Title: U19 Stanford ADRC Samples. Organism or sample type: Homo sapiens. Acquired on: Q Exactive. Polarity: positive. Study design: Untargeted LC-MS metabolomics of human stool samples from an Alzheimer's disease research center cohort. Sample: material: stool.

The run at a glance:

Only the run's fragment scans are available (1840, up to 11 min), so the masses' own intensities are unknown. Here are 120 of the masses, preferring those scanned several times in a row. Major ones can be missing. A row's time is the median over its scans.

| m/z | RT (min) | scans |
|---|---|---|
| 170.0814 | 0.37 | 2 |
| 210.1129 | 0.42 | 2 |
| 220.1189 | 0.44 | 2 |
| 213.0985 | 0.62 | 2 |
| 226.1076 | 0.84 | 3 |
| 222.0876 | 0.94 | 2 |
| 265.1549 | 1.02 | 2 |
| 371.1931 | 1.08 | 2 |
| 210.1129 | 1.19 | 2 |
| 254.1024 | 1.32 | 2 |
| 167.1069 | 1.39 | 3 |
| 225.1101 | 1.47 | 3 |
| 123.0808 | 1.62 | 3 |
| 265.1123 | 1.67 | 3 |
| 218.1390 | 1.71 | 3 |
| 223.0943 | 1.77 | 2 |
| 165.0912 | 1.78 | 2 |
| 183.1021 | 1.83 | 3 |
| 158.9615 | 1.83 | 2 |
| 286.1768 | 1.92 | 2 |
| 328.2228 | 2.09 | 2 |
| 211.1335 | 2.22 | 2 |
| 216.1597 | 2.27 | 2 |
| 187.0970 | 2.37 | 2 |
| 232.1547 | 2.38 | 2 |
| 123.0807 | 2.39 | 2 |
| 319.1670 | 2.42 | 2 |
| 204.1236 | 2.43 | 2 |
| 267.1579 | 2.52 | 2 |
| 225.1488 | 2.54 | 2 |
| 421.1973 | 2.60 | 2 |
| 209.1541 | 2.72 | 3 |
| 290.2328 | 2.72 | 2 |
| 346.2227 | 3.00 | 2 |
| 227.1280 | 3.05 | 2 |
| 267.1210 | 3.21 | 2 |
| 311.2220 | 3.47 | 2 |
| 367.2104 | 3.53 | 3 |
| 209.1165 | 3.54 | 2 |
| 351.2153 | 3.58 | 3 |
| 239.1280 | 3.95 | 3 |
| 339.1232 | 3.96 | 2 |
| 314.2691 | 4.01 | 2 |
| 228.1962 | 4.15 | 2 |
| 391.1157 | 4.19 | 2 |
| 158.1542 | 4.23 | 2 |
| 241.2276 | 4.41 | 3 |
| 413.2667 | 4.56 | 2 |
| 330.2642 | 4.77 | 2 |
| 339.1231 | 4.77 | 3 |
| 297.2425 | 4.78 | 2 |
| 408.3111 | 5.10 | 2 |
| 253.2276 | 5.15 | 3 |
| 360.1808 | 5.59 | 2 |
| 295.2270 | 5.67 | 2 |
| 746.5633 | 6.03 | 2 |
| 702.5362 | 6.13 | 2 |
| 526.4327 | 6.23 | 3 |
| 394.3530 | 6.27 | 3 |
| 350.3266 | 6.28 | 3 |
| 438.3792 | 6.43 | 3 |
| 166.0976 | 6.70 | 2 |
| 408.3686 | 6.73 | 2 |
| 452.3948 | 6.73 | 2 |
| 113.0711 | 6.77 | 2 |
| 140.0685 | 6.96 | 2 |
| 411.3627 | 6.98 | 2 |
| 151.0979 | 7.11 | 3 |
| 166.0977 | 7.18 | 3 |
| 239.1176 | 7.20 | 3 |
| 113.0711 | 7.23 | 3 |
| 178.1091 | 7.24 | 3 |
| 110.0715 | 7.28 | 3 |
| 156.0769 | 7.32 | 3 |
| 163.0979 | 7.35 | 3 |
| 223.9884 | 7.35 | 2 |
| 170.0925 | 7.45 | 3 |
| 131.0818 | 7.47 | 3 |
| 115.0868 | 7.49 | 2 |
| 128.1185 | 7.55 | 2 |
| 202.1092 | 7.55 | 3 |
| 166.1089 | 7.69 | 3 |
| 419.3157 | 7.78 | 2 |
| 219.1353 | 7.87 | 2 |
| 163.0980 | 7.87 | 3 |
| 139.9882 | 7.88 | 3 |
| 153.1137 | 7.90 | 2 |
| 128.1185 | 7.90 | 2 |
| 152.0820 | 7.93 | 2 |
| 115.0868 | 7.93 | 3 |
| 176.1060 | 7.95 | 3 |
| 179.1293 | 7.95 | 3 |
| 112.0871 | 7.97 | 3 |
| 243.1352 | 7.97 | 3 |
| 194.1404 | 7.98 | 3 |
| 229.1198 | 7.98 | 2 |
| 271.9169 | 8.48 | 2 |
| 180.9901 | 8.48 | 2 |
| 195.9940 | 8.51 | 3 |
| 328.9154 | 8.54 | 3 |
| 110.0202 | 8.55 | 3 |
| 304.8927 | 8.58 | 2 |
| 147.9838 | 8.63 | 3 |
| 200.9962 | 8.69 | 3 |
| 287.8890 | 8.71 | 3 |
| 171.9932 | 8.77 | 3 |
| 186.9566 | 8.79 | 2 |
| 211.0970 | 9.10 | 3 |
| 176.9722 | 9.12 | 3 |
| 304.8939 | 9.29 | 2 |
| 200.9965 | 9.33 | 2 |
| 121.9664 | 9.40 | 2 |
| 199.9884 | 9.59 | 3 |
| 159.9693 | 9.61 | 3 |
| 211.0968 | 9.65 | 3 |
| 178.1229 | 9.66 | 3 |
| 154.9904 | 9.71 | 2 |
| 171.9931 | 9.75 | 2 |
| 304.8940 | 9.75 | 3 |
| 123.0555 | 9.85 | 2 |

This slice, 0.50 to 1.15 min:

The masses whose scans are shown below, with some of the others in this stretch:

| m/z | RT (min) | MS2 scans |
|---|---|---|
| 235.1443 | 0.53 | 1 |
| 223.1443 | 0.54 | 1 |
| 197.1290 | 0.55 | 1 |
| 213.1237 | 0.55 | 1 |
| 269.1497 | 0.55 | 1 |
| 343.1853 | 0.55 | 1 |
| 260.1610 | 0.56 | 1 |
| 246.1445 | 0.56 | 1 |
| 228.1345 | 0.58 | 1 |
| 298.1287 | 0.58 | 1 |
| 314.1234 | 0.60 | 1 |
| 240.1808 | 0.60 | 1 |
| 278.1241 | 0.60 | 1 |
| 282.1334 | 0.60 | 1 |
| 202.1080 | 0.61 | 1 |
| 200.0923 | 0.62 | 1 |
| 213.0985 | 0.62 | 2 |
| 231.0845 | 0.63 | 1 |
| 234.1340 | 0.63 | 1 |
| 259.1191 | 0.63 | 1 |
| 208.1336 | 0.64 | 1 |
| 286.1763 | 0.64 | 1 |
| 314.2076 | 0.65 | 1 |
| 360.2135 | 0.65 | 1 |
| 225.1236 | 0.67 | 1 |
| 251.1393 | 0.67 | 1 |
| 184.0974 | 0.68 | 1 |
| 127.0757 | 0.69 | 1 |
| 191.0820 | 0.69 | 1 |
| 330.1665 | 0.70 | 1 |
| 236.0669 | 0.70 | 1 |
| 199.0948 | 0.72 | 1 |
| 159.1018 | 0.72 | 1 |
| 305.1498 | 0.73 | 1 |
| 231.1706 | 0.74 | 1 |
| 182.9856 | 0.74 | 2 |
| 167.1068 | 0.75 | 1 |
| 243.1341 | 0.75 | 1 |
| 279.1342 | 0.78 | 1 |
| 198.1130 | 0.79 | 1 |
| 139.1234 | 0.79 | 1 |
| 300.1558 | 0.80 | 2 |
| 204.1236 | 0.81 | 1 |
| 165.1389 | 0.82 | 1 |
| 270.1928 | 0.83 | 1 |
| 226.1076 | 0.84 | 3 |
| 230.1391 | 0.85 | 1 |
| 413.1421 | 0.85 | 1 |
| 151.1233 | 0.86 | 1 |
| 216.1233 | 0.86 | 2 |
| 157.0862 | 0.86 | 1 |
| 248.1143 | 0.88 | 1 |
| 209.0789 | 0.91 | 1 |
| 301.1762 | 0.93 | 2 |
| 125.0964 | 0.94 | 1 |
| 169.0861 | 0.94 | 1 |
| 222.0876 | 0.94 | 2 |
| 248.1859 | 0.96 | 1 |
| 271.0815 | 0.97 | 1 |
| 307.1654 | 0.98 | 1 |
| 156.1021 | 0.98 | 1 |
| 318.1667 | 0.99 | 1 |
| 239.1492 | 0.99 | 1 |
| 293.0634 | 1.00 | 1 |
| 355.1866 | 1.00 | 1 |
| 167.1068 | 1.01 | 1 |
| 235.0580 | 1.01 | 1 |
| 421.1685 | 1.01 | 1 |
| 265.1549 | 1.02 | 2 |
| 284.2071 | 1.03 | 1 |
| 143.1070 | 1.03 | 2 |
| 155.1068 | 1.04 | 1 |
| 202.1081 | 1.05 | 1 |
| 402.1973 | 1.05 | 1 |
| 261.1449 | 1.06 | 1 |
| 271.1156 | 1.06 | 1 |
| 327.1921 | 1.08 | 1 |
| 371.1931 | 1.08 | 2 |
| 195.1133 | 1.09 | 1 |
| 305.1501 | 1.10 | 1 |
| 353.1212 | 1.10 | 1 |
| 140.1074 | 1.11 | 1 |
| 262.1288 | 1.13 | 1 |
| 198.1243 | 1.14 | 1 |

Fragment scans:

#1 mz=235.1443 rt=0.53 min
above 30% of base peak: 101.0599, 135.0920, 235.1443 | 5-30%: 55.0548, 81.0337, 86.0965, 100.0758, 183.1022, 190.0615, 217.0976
Best ion formula, uncertain: C13H19N2O2+. Estimated probability 0.82.
Peak formulas, by exact mass:
- 55.0548: C4H7+
- 81.0337: C5H5O+
- 86.0965: C5H12N+
- 100.0758: C5H10NO+
- 101.0599: C5H9O2+
- 135.0920: C8H11N2+
- 235.1443: C13H19N2O2+ (precursor)

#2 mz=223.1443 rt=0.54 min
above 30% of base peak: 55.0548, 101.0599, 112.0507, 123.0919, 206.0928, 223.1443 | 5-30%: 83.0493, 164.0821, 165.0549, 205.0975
The ion is C12H19N2O2+. Estimated probability 0.96.
Peak formulas, by exact mass:
- 55.0548: C4H7+
- 83.0493: C5H7O+
- 101.0599: C5H9O2+
- 123.0919: C7H11N2+
- 223.1443: C12H19N2O2+ (precursor)

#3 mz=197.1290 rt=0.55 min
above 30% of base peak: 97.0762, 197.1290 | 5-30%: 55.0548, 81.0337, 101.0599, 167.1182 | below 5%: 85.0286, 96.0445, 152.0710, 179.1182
Best ion formula, uncertain: C10H17N2O2+. Estimated probability 0.59.
Peak formulas, by exact mass:
- 55.0548: C4H7+
- 81.0337: C5H5O+
- 85.0286: C4H5O2+
- 96.0445: C5H6NO+
- 97.0762: C5H9N2+
- 101.0599: C5H9O2+ (C5H8N2 lost)
- 152.0710: C8H10NO2+ (C2H7N lost)
- 167.1182: C9H15N2O+ (CH2O lost)
- 179.1182: C10H15N2O+ (H2O lost)
- 197.1290: C10H17N2O2+ (precursor)

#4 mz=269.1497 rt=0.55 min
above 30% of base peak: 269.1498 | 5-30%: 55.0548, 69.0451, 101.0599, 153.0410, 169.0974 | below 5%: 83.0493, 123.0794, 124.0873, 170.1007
Best ion formula, uncertain: C13H21N2O4+. Estimated probability 0.69.
Peak formulas, by exact mass:
- 55.0548: C4H7+
- 69.0451: C3H5N2+
- 83.0493: C5H7O+
- 101.0599: C5H9O2+
- 169.0974: C8H13N2O2+
- 269.1498: C13H21N2O4+ (precursor)
Structure candidates for C13H21N2O4 [M]+, most likely first:
- 0.17 O=C(O)CCCCn1cc[n+](CCCCC(=O)O)c1 (in silico)
- 0.83 other

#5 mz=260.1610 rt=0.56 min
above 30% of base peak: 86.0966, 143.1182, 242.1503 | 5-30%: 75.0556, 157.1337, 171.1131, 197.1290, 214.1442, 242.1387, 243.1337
Ion C11H22N3O4+, likely [M+H]+ of C11H21N3O4; structure open. Estimated probability 0.94.
Peak formulas, by exact mass:
- 75.0556: C2H7N2O+
- 86.0966: C5H12N+
- 143.1182: C7H15N2O+
- 157.1337: C8H17N2O+
- 171.1131: C8H15N2O2+ (C3H7NO2 lost)
- 197.1290: C10H17N2O2+ (CH5NO2 lost)
- 242.1503: C11H20N3O3+ (H2O lost)
- 243.1337: C11H19N2O4+ (NH3 lost)

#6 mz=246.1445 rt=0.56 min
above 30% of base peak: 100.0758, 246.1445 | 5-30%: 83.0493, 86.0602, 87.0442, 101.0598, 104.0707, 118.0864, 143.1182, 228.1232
The ion is C10H20N3O4+. Estimated probability 0.97.
Peak formulas, by exact mass:
- 83.0493: C5H7O+
- 86.0602: C4H8NO+
- 87.0442: C4H7O2+
- 100.0758: C5H10NO+
- 101.0598: C5H9O2+
- 104.0707: C4H10NO2+
- 118.0864: C5H12NO2+
- 143.1182: C7H15N2O+
- 246.1445: C10H20N3O4+ (precursor)

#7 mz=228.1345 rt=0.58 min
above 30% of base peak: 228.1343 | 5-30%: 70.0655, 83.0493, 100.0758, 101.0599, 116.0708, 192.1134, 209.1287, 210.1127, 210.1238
The ion is C10H18N3O3+. Estimated probability 0.91.
Peak formulas, by exact mass:
- 70.0655: C4H8N+
- 83.0493: C5H7O+
- 100.0758: C5H10NO+
- 101.0599: C5H9O2+
- 116.0708: C5H10NO2+
- 192.1134: C10H14N3O+ (2 H2O lost)
- 210.1238: C10H16N3O2+ (H2O lost)
- 228.1343: C10H18N3O3+ (precursor)
Structure candidates for C10H17N3O3 [M+H]+, most likely first:
- 0.17 CC(O)CNC(Cc1cncn1C)C(=O)O
- 0.08 CC(CO)NC(Cc1cncn1C)C(=O)O
- 0.75 other

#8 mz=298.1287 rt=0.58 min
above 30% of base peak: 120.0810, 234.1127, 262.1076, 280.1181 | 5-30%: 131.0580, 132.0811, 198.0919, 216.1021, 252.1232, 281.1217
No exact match. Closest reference: a known compound, O=CC(NC(Cc1ccccc1)C(=O)O)C(O)C(O)C(O)CO ([M+H]+ 328.1391), shifted by -30.0106 (-CH2O). Likely C14H19NO6, observed as [M+H]+. The formula is firmer than the structure.
Peak formulas, by exact mass:
- 120.0810: C8H10N+
- 132.0811: C9H10N+
- 198.0919: C13H12NO+
- 216.1021: C13H14NO2+
- 234.1127: C13H16NO3+ (CH2O2 + H2O lost)
- 252.1232: C13H18NO4+ (CH2O2 lost)
- 262.1076: C14H16NO4+ (2 H2O lost)
- 280.1181: C14H18NO5+ (H2O lost)

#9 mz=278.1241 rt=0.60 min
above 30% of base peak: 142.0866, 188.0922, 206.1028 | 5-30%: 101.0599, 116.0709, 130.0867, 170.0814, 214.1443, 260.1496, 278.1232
Ion C11H20NO7+, likely [M+H]+ of C11H19NO7; structure open. Estimated probability 0.97. Likely class: Carboxylic acids and derivatives.
Peak formulas, by exact mass:
- 101.0599: C5H9O2+
- 116.0709: C5H10NO2+
- 130.0867: C6H12NO2+
- 142.0866: C7H12NO2+
- 170.0814: C8H12NO3+
- 188.0922: C8H14NO4+ (C3H6O3 lost)
- 206.1028: C8H16NO5+ (C3H4O2 lost)
- 278.1232: C11H20NO7+ (precursor)

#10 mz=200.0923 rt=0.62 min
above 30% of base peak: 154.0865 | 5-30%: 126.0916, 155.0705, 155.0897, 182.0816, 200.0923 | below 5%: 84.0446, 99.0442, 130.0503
Best ion formula, uncertain: C9H14NO4+. Estimated probability 0.89.
Peak formulas, by exact mass:
- 126.0916: C7H12NO+ (C2H2O3 lost)
- 154.0865: C8H12NO2+ (CH2O2 lost)
- 155.0705: C8H11O3+ (CH3NO lost)
- 182.0816: C9H12NO3+ (H2O lost)
- 200.0923: C9H14NO4+ (precursor)

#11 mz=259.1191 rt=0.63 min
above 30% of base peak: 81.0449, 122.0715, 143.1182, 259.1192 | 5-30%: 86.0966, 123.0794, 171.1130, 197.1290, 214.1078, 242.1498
Ranked ion formulas (unconfirmed): C13H15N4O2+ 0.67. If right, neutral C13H14N4O2, [M+H]+. Assuming C13H15N4O2+: fragment formulas: 122.0715 C6H8N3+, 81.0449 C4H5N2+.

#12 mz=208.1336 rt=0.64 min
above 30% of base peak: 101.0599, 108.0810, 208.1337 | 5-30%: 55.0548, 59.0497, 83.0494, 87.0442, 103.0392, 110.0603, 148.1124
The ion is C12H18NO2+. Estimated probability 1.00.
Peak formulas, by exact mass:
- 55.0548: C4H7+
- 59.0497: C3H7O+
- 83.0494: C5H7O+
- 87.0442: C4H7O2+
- 101.0599: C5H9O2+
- 108.0810: C7H10N+
- 110.0603: C6H8NO+ (C6H10O lost)
- 148.1124: C10H14N+ (C2H4O2 lost)
- 208.1337: C12H18NO2+ (precursor)

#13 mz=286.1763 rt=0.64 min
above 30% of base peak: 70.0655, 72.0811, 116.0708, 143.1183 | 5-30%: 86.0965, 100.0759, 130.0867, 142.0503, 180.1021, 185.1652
Ion C13H24N3O4+, likely [M+H]+ of C13H23N3O4; structure open. Estimated probability 0.99.
Peak formulas, by exact mass:
- 70.0655: C4H8N+
- 72.0811: C4H10N+
- 86.0965: C5H12N+
- 100.0759: C5H10NO+
- 116.0708: C5H10NO2+
- 130.0867: C6H12NO2+
- 142.0503: C6H8NO3+
- 143.1183: C7H15N2O+
- 180.1021: C10H14NO2+
- 185.1652: C10H21N2O+
Structure candidates for C13H23N3O4 [M+H]+, most likely first:
- 0.06 Ala-Val-Pro, CC(N)C(=O)NC(C(=O)N1CCCC1C(=O)O)C(C)C
- 0.04 Gly-Leu-Pro, CC(C)CC(NC(=O)CN)C(=O)N1CCCC1C(=O)O
- 0.03 Val-Ala-Pro, CC(NC(=O)C(N)C(C)C)C(=O)N1CCCC1C(=O)O
- 0.87 other

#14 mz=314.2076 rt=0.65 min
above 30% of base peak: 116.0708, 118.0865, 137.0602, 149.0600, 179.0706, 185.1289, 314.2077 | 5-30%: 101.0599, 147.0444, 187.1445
Best ion formula, uncertain: C15H28N3O4+. Another ion of the same compound would help confirm this. Estimated probability 0.73.
Peak formulas, by exact mass:
- 101.0599: C5H9O2+
- 116.0708: C5H10NO2+
- 118.0865: C5H12NO2+
- 137.0602: C8H9O2+
- 147.0444: C9H7O2+
- 149.0600: C9H9O2+
- 185.1289: C9H17N2O2+
- 187.1445: C9H19N2O2+
- 314.2077: C15H28N3O4+ (precursor)

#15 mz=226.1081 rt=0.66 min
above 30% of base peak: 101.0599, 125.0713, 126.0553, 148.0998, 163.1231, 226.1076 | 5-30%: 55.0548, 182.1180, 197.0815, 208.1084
Ion C11H16NO4+, likely [M+H]+ of C11H15NO4; structure open.

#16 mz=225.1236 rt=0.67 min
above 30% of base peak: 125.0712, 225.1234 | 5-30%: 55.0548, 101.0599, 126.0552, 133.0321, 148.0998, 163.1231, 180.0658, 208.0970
Ion C11H17N2O3+, likely [M+H]+ of C11H16N2O3; structure open. Estimated probability 0.72.
Peak formulas, by exact mass:
- 55.0548: C4H7+
- 101.0599: C5H9O2+
- 125.0712: C6H9N2O+
- 126.0552: C6H8NO2+ (C5H9NO lost)
- 148.0998: C9H12N2+•
- 163.1231: C10H15N2+ (CH2O3 lost)
- 180.0658: C9H10NO3+ (C2H7N lost)
- 208.0970: C11H14NO3+ (NH3 lost)
- 225.1234: C11H17N2O3+ (precursor)

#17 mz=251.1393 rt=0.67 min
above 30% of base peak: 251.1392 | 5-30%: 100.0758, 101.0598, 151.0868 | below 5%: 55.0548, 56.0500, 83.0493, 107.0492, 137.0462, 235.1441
The ion is C13H19N2O3+. Estimated probability 0.97.
Peak formulas, by exact mass:
- 55.0548: C4H7+
- 56.0500: C3H6N+
- 83.0493: C5H7O+
- 100.0758: C5H10NO+
- 101.0598: C5H9O2+
- 107.0492: C7H7O+
- 151.0868: C8H11N2O+
- 251.1392: C13H19N2O3+ (precursor)

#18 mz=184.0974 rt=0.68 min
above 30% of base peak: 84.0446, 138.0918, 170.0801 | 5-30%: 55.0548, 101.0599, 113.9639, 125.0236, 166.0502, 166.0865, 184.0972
The ion is C9H14NO3+. Estimated probability 0.98.
Peak formulas, by exact mass:
- 55.0548: C4H7+
- 84.0446: C4H6NO+
- 101.0599: C5H9O2+ (C4H5NO lost)
- 125.0236: C6H5O3+ (C3H9N lost)
- 138.0918: C8H12NO+ (CH2O2 lost)
- 166.0865: C9H12NO2+ (H2O lost)
- 184.0972: C9H14NO3+ (precursor)

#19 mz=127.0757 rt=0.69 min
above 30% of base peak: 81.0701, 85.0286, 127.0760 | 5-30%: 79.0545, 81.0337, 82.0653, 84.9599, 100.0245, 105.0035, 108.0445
The ion is C7H11O2+. Estimated probability 1.00.
Peak formulas, by exact mass:
- 79.0545: C6H7+ (CH4O2 lost)
- 81.0337: C5H5O+ (C2H6O lost)
- 81.0701: C6H9+ (CH2O2 lost)
- 85.0286: C4H5O2+ (C3H6 lost)
- 127.0760: C7H11O2+ (precursor)

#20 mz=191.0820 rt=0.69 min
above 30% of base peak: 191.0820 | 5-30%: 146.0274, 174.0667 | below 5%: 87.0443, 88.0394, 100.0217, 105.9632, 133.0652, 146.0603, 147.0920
Best ion formula, uncertain: C10H11N2O2+. A better scan would help confirm this.

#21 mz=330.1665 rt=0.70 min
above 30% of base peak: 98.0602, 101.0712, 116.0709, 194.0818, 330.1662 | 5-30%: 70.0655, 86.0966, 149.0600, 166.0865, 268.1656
Best ion formula, uncertain: C14H24N3O6+. Estimated probability 0.56.
Peak formulas, by exact mass:
- 70.0655: C4H8N+
- 86.0966: C5H12N+
- 98.0602: C5H8NO+
- 101.0712: C4H9N2O+
- 116.0709: C5H10NO2+
- 149.0600: C9H9O2+
- 166.0865: C9H12NO2+
- 194.0818: C10H12NO3+
- 268.1656: C13H22N3O3+ (CH2O3 lost)
- 330.1662: C14H24N3O6+ (precursor)

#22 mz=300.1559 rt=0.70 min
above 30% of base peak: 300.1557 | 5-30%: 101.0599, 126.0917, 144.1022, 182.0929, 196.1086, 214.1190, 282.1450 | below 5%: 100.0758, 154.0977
Best ion formula, uncertain: C13H22N3O5+. Estimated probability 0.75.
Peak formulas, by exact mass:
- 100.0758: C5H10NO+
- 101.0599: C5H9O2+
- 126.0917: C7H12NO+
- 144.1022: C7H14NO2+
- 154.0977: C7H12N3O+
- 182.0929: C8H12N3O2+
- 196.1086: C9H14N3O2+
- 214.1190: C9H16N3O3+ (C4H6O2 lost)
- 282.1450: C13H20N3O4+ (H2O lost)
- 300.1557: C13H22N3O5+ (precursor)

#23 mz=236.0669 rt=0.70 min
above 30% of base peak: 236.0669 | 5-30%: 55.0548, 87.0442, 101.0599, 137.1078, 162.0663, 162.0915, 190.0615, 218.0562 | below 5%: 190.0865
Ion C10H10N3O4+, likely [M+H]+ of C10H9N3O4; structure open.

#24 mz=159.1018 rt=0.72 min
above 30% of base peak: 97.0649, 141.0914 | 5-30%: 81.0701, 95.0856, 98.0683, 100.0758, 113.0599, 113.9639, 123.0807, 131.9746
Ion C8H15O3+, likely [M+H]+ of C8H14O3; structure open. Estimated probability 0.94.
Peak formulas, by exact mass:
- 81.0701: C6H9+ (C2H6O3 lost)
- 95.0856: C7H11+ (CH2O2 + H2O lost)
- 97.0649: C6H9O+ (C2H6O2 lost)
- 113.0599: C6H9O2+ (C2H6O lost)
- 123.0807: C8H11O+ (2 H2O lost)
- 141.0914: C8H13O2+ (H2O lost)

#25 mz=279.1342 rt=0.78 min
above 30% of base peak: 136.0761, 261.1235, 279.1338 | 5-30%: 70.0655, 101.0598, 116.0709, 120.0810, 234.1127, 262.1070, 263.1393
Best ion formula, uncertain: C14H19N2O4+. Estimated probability 0.84.
Peak formulas, by exact mass:
- 70.0655: C4H8N+
- 101.0598: C5H9O2+
- 116.0709: C5H10NO2+
- 120.0810: C8H10N+
- 136.0761: C8H10NO+
- 234.1127: C13H16NO3+ (CH3NO lost)
- 261.1235: C14H17N2O3+ (H2O lost)
- 262.1070: C14H16NO4+ (NH3 lost)
- 279.1338: C14H19N2O4+ (precursor)

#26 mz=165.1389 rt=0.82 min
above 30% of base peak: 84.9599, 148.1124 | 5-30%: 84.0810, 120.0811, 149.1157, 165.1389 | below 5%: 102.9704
The ion is C10H17N2+. Estimated probability 0.99.
Peak formulas, by exact mass:
- 84.0810: C5H10N+ (C5H7N lost)
- 120.0811: C8H10N+ (C2H7N lost)
- 148.1124: C10H14N+ (NH3 lost)
- 165.1389: C10H17N2+ (precursor)
Structure candidates for C10H16N2 [M+H]+, most likely first:
- 0.14 2-(1-methylpyrrol-2-yl)piperidine, Cn1cccc1C1CCCCN1
- 0.86 other

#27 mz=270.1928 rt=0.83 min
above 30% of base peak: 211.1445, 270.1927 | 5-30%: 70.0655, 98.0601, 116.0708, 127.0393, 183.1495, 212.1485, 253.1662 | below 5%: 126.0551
Ion C12H24N5O2+, likely [M+H]+ of C12H23N5O2; structure open. Estimated probability 0.93. Likely class: Carboxylic acids and derivatives.
Peak formulas, by exact mass:
- 70.0655: C4H8N+
- 98.0601: C5H8NO+
- 116.0708: C5H10NO2+
- 126.0551: C6H8NO2+
- 183.1495: C10H19N2O+ (C2H5N3O lost)
- 211.1445: C11H19N2O2+ (CH5N3 lost)
- 253.1662: C12H21N4O2+ (NH3 lost)
- 270.1927: C12H24N5O2+ (precursor)
Structure candidates for C12H23N5O2 [M+H]+, most likely first:
- 0.36 cyclo(L-Leu-Arg), CC(C)CC1NC(=O)C(CCCNC(=N)N)NC1=O
- 0.08 CCC(C)C1NC(=O)C(CCCNC(=N)N)NC1=O (in silico)
- 0.56 other

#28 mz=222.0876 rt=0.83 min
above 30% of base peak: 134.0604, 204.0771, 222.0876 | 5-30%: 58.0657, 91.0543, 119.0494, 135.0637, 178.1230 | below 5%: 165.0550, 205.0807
Ion C10H12N3O3+, likely [M+H]+ of C10H11N3O3; structure open. Estimated probability 0.82.
Peak formulas, by exact mass:
- 58.0657: C3H8N+
- 91.0543: C7H7+
- 119.0494: C8H7O+
- 134.0604: C8H8NO+ (C2H4N2O2 lost)
- 165.0550: C9H9O3+ (CH3N3 lost)
- 204.0771: C10H10N3O2+ (H2O lost)
- 222.0876: C10H12N3O3+ (precursor)

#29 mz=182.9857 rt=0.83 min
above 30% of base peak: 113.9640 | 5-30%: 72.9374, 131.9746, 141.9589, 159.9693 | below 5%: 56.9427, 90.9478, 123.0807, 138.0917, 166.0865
Likely inorganic or metal-containing ion. Estimated probability 0.80.

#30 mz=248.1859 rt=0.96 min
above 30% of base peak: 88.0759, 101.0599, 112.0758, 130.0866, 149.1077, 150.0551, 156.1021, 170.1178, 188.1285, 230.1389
Best ion formula, uncertain: C12H26NO4+. Estimated probability 0.86.
Peak formulas, by exact mass:
- 88.0759: C4H10NO+
- 101.0599: C5H9O2+
- 112.0758: C6H10NO+
- 130.0866: C6H12NO2+
- 170.1178: C9H16NO2+
- 188.1285: C9H18NO3+ (C3H8O lost)

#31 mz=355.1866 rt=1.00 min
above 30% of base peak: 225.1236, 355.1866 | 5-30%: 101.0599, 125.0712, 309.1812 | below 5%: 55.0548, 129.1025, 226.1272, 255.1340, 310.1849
Best ion formula, uncertain: C17H27N2O6+. Estimated probability 0.83.
Peak formulas, by exact mass:
- 55.0548: C4H7+
- 101.0599: C5H9O2+
- 125.0712: C6H9N2O+
- 129.1025: C6H13N2O+
- 225.1236: C11H17N2O3+
- 255.1340: C12H19N2O4+
- 309.1812: C16H25N2O4+ (CH2O2 lost)
- 355.1866: C17H27N2O6+ (precursor)
Structure candidates for C17H26N2O6 [M+H]+, most likely first:
- 0.07 CC(C)(CO)C(O)C(=O)NCCC(=O)NCCc1ccc(O)c(O)c1
- 0.03 CC(C)CC1C(=O)N2CCCC2C2(O)OC(C(=O)O)(C(C)C)C(=O)N12
- 0.90 other

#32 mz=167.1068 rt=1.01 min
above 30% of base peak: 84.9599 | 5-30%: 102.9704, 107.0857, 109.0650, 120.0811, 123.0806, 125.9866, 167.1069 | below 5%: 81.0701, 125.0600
Ion C10H15O2+, likely [M+H]+ of C10H14O2; structure open. Some main peaks are unassigned, so the spectrum may be mixed.

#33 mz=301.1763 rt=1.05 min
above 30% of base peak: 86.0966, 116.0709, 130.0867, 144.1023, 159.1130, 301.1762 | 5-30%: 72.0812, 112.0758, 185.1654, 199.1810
Ion C14H25N2O5+, likely [M+H]+ of C14H24N2O5; structure open. Estimated probability 0.84. Likely class: Carboxylic acids and derivatives.
Peak formulas, by exact mass:
- 72.0812: C4H10N+
- 86.0966: C5H12N+
- 112.0758: C6H10NO+
- 116.0709: C5H10NO2+
- 130.0867: C6H12NO2+
- 144.1023: C7H14NO2+
- 159.1130: C7H15N2O2+
- 185.1654: C10H21N2O+
- 199.1810: C11H23N2O+
- 301.1762: C14H25N2O5+ (precursor)

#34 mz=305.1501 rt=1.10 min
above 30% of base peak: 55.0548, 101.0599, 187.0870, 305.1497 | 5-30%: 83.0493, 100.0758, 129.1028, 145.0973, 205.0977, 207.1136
Best ion formula, uncertain: C16H21N2O4+. Another ion of the same compound would help confirm this. Estimated probability 0.57.
Peak formulas, by exact mass:
- 55.0548: C4H7+
- 83.0493: C5H7O+
- 100.0758: C5H10NO+
- 101.0599: C5H9O2+
- 129.1028: C6H13N2O+
- 145.0973: C6H13N2O2+
- 187.0870: C11H11N2O+
- 205.0977: C11H13N2O2+
- 207.1136: C11H15N2O2+ (C5H6O2 lost)
- 305.1497: C16H21N2O4+ (precursor)

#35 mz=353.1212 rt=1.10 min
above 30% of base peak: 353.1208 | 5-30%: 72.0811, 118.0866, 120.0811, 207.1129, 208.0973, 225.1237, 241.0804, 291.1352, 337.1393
Small ions: 120.0811 C8H10N+, 118.0866 C5H12NO2+, 72.0811 C4H10N+.

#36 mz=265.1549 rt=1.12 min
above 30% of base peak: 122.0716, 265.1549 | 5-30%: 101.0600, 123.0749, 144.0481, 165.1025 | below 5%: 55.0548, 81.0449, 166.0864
The ion is C14H21N2O3+. A better scan would help confirm this.

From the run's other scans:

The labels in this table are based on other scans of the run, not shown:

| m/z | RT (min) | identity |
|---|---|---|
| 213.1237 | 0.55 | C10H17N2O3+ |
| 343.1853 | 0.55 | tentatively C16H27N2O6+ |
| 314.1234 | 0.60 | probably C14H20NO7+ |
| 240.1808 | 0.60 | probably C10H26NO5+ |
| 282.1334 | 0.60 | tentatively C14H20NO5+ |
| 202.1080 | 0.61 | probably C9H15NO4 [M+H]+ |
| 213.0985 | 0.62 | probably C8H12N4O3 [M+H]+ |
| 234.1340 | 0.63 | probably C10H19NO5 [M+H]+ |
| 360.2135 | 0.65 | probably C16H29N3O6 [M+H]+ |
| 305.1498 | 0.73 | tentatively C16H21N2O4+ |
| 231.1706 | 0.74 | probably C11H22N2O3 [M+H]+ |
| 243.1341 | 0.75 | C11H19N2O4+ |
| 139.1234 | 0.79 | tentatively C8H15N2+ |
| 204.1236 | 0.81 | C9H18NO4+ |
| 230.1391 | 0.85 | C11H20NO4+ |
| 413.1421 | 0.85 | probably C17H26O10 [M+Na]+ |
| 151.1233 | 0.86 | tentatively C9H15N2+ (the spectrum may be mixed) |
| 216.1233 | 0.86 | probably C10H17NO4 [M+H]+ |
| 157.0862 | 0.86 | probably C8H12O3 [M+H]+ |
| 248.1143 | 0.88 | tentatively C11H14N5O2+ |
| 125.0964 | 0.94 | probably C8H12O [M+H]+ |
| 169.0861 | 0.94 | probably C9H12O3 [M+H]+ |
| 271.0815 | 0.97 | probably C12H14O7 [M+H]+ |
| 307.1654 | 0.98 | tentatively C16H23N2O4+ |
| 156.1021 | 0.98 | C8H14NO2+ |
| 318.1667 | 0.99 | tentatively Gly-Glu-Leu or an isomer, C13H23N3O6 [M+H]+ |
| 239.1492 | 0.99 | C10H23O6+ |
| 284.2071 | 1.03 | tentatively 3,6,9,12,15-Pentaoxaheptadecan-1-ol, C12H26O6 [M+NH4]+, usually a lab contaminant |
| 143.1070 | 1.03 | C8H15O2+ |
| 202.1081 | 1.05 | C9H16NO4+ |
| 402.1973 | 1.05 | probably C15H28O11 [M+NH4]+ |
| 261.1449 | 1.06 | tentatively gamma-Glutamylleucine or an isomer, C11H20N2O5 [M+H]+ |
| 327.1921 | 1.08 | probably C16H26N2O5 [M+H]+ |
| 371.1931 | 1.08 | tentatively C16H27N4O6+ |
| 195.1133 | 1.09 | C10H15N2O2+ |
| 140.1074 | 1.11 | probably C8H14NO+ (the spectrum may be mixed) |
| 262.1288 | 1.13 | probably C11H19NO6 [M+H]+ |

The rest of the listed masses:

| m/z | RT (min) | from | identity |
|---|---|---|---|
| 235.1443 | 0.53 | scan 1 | tentatively C13H19N2O2+ |
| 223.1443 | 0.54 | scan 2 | C12H19N2O2+ |
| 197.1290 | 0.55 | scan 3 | tentatively C10H17N2O2+ |
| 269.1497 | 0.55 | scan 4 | tentatively C13H21N2O4+ |
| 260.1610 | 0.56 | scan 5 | probably C11H21N3O4 [M+H]+ |
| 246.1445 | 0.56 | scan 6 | C10H20N3O4+ |
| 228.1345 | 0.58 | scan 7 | C10H18N3O3+ |
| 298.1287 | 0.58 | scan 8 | probably C14H19NO6 [M+H]+ |
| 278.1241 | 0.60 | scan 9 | probably C11H19NO7 [M+H]+ |
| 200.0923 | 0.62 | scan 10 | tentatively C9H14NO4+ |
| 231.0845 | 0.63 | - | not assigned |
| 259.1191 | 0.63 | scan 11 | not assigned |
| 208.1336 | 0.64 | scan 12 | C12H18NO2+ |
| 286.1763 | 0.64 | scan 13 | probably C13H23N3O4 [M+H]+ |
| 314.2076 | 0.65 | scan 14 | tentatively C15H28N3O4+ |
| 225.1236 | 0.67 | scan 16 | probably C11H16N2O3 [M+H]+ |
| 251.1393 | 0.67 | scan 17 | C13H19N2O3+ |
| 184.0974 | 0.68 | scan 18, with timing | probably [M+H-H2O]+ of the molecule that gives 202.1080 (C9H15NO4) |
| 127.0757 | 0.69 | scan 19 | C7H11O2+ |
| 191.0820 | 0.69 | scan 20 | tentatively C10H11N2O2+ |
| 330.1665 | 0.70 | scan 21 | tentatively C14H24N3O6+ |
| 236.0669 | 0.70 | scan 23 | probably C10H9N3O4 [M+H]+ |
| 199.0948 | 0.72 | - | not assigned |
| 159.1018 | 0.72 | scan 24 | probably C8H14O3 [M+H]+ |
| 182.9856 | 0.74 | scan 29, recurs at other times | probably an inorganic or metal-containing ion (perhaps background, or a peak's tail) |
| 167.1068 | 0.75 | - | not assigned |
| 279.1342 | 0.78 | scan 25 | tentatively C14H19N2O4+ |
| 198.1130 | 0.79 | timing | probably [M+H-H2O]+ of the molecule that gives 216.1233 (C10H17NO4) |
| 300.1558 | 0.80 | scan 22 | tentatively C13H22N3O5+ |
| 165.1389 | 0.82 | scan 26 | C10H17N2+ |
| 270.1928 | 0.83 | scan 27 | probably C12H23N5O2 [M+H]+ |
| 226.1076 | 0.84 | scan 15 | probably C11H15NO4 [M+H]+ |
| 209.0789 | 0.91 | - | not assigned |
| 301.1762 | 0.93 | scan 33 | probably C14H24N2O5 [M+H]+ |
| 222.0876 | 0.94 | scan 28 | probably C10H11N3O3 [M+H]+ |
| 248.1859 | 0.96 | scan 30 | tentatively C12H26NO4+ |
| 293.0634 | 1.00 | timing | probably [M+Na]+ of the molecule that gives 271.0815 (C12H14O7) |
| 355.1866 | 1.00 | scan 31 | tentatively C17H27N2O6+ |
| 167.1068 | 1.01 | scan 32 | probably C10H14O2 [M+H]+ (the spectrum may be mixed) |
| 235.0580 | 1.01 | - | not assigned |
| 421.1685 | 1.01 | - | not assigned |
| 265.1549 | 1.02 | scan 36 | probably C14H21N2O3+ |
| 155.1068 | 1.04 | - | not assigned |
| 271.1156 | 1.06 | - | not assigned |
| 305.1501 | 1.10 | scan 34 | tentatively C16H21N2O4+ |
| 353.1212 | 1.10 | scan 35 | not assigned |
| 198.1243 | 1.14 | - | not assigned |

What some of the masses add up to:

- At 0.61 min, 2 masses probably come from one molecule, C9H15NO4: 202.1080 [M+H]+ and 184.0974 [M+H-H2O]+.
- At 0.86 min, 2 masses probably come from one molecule, C10H17NO4: 216.1233 [M+H]+ and 198.1130 [M+H-H2O]+.
- At 0.97 min, 2 masses probably come from one molecule, C12H14O7: 271.0815 [M+H]+ and 293.0634 [M+Na]+.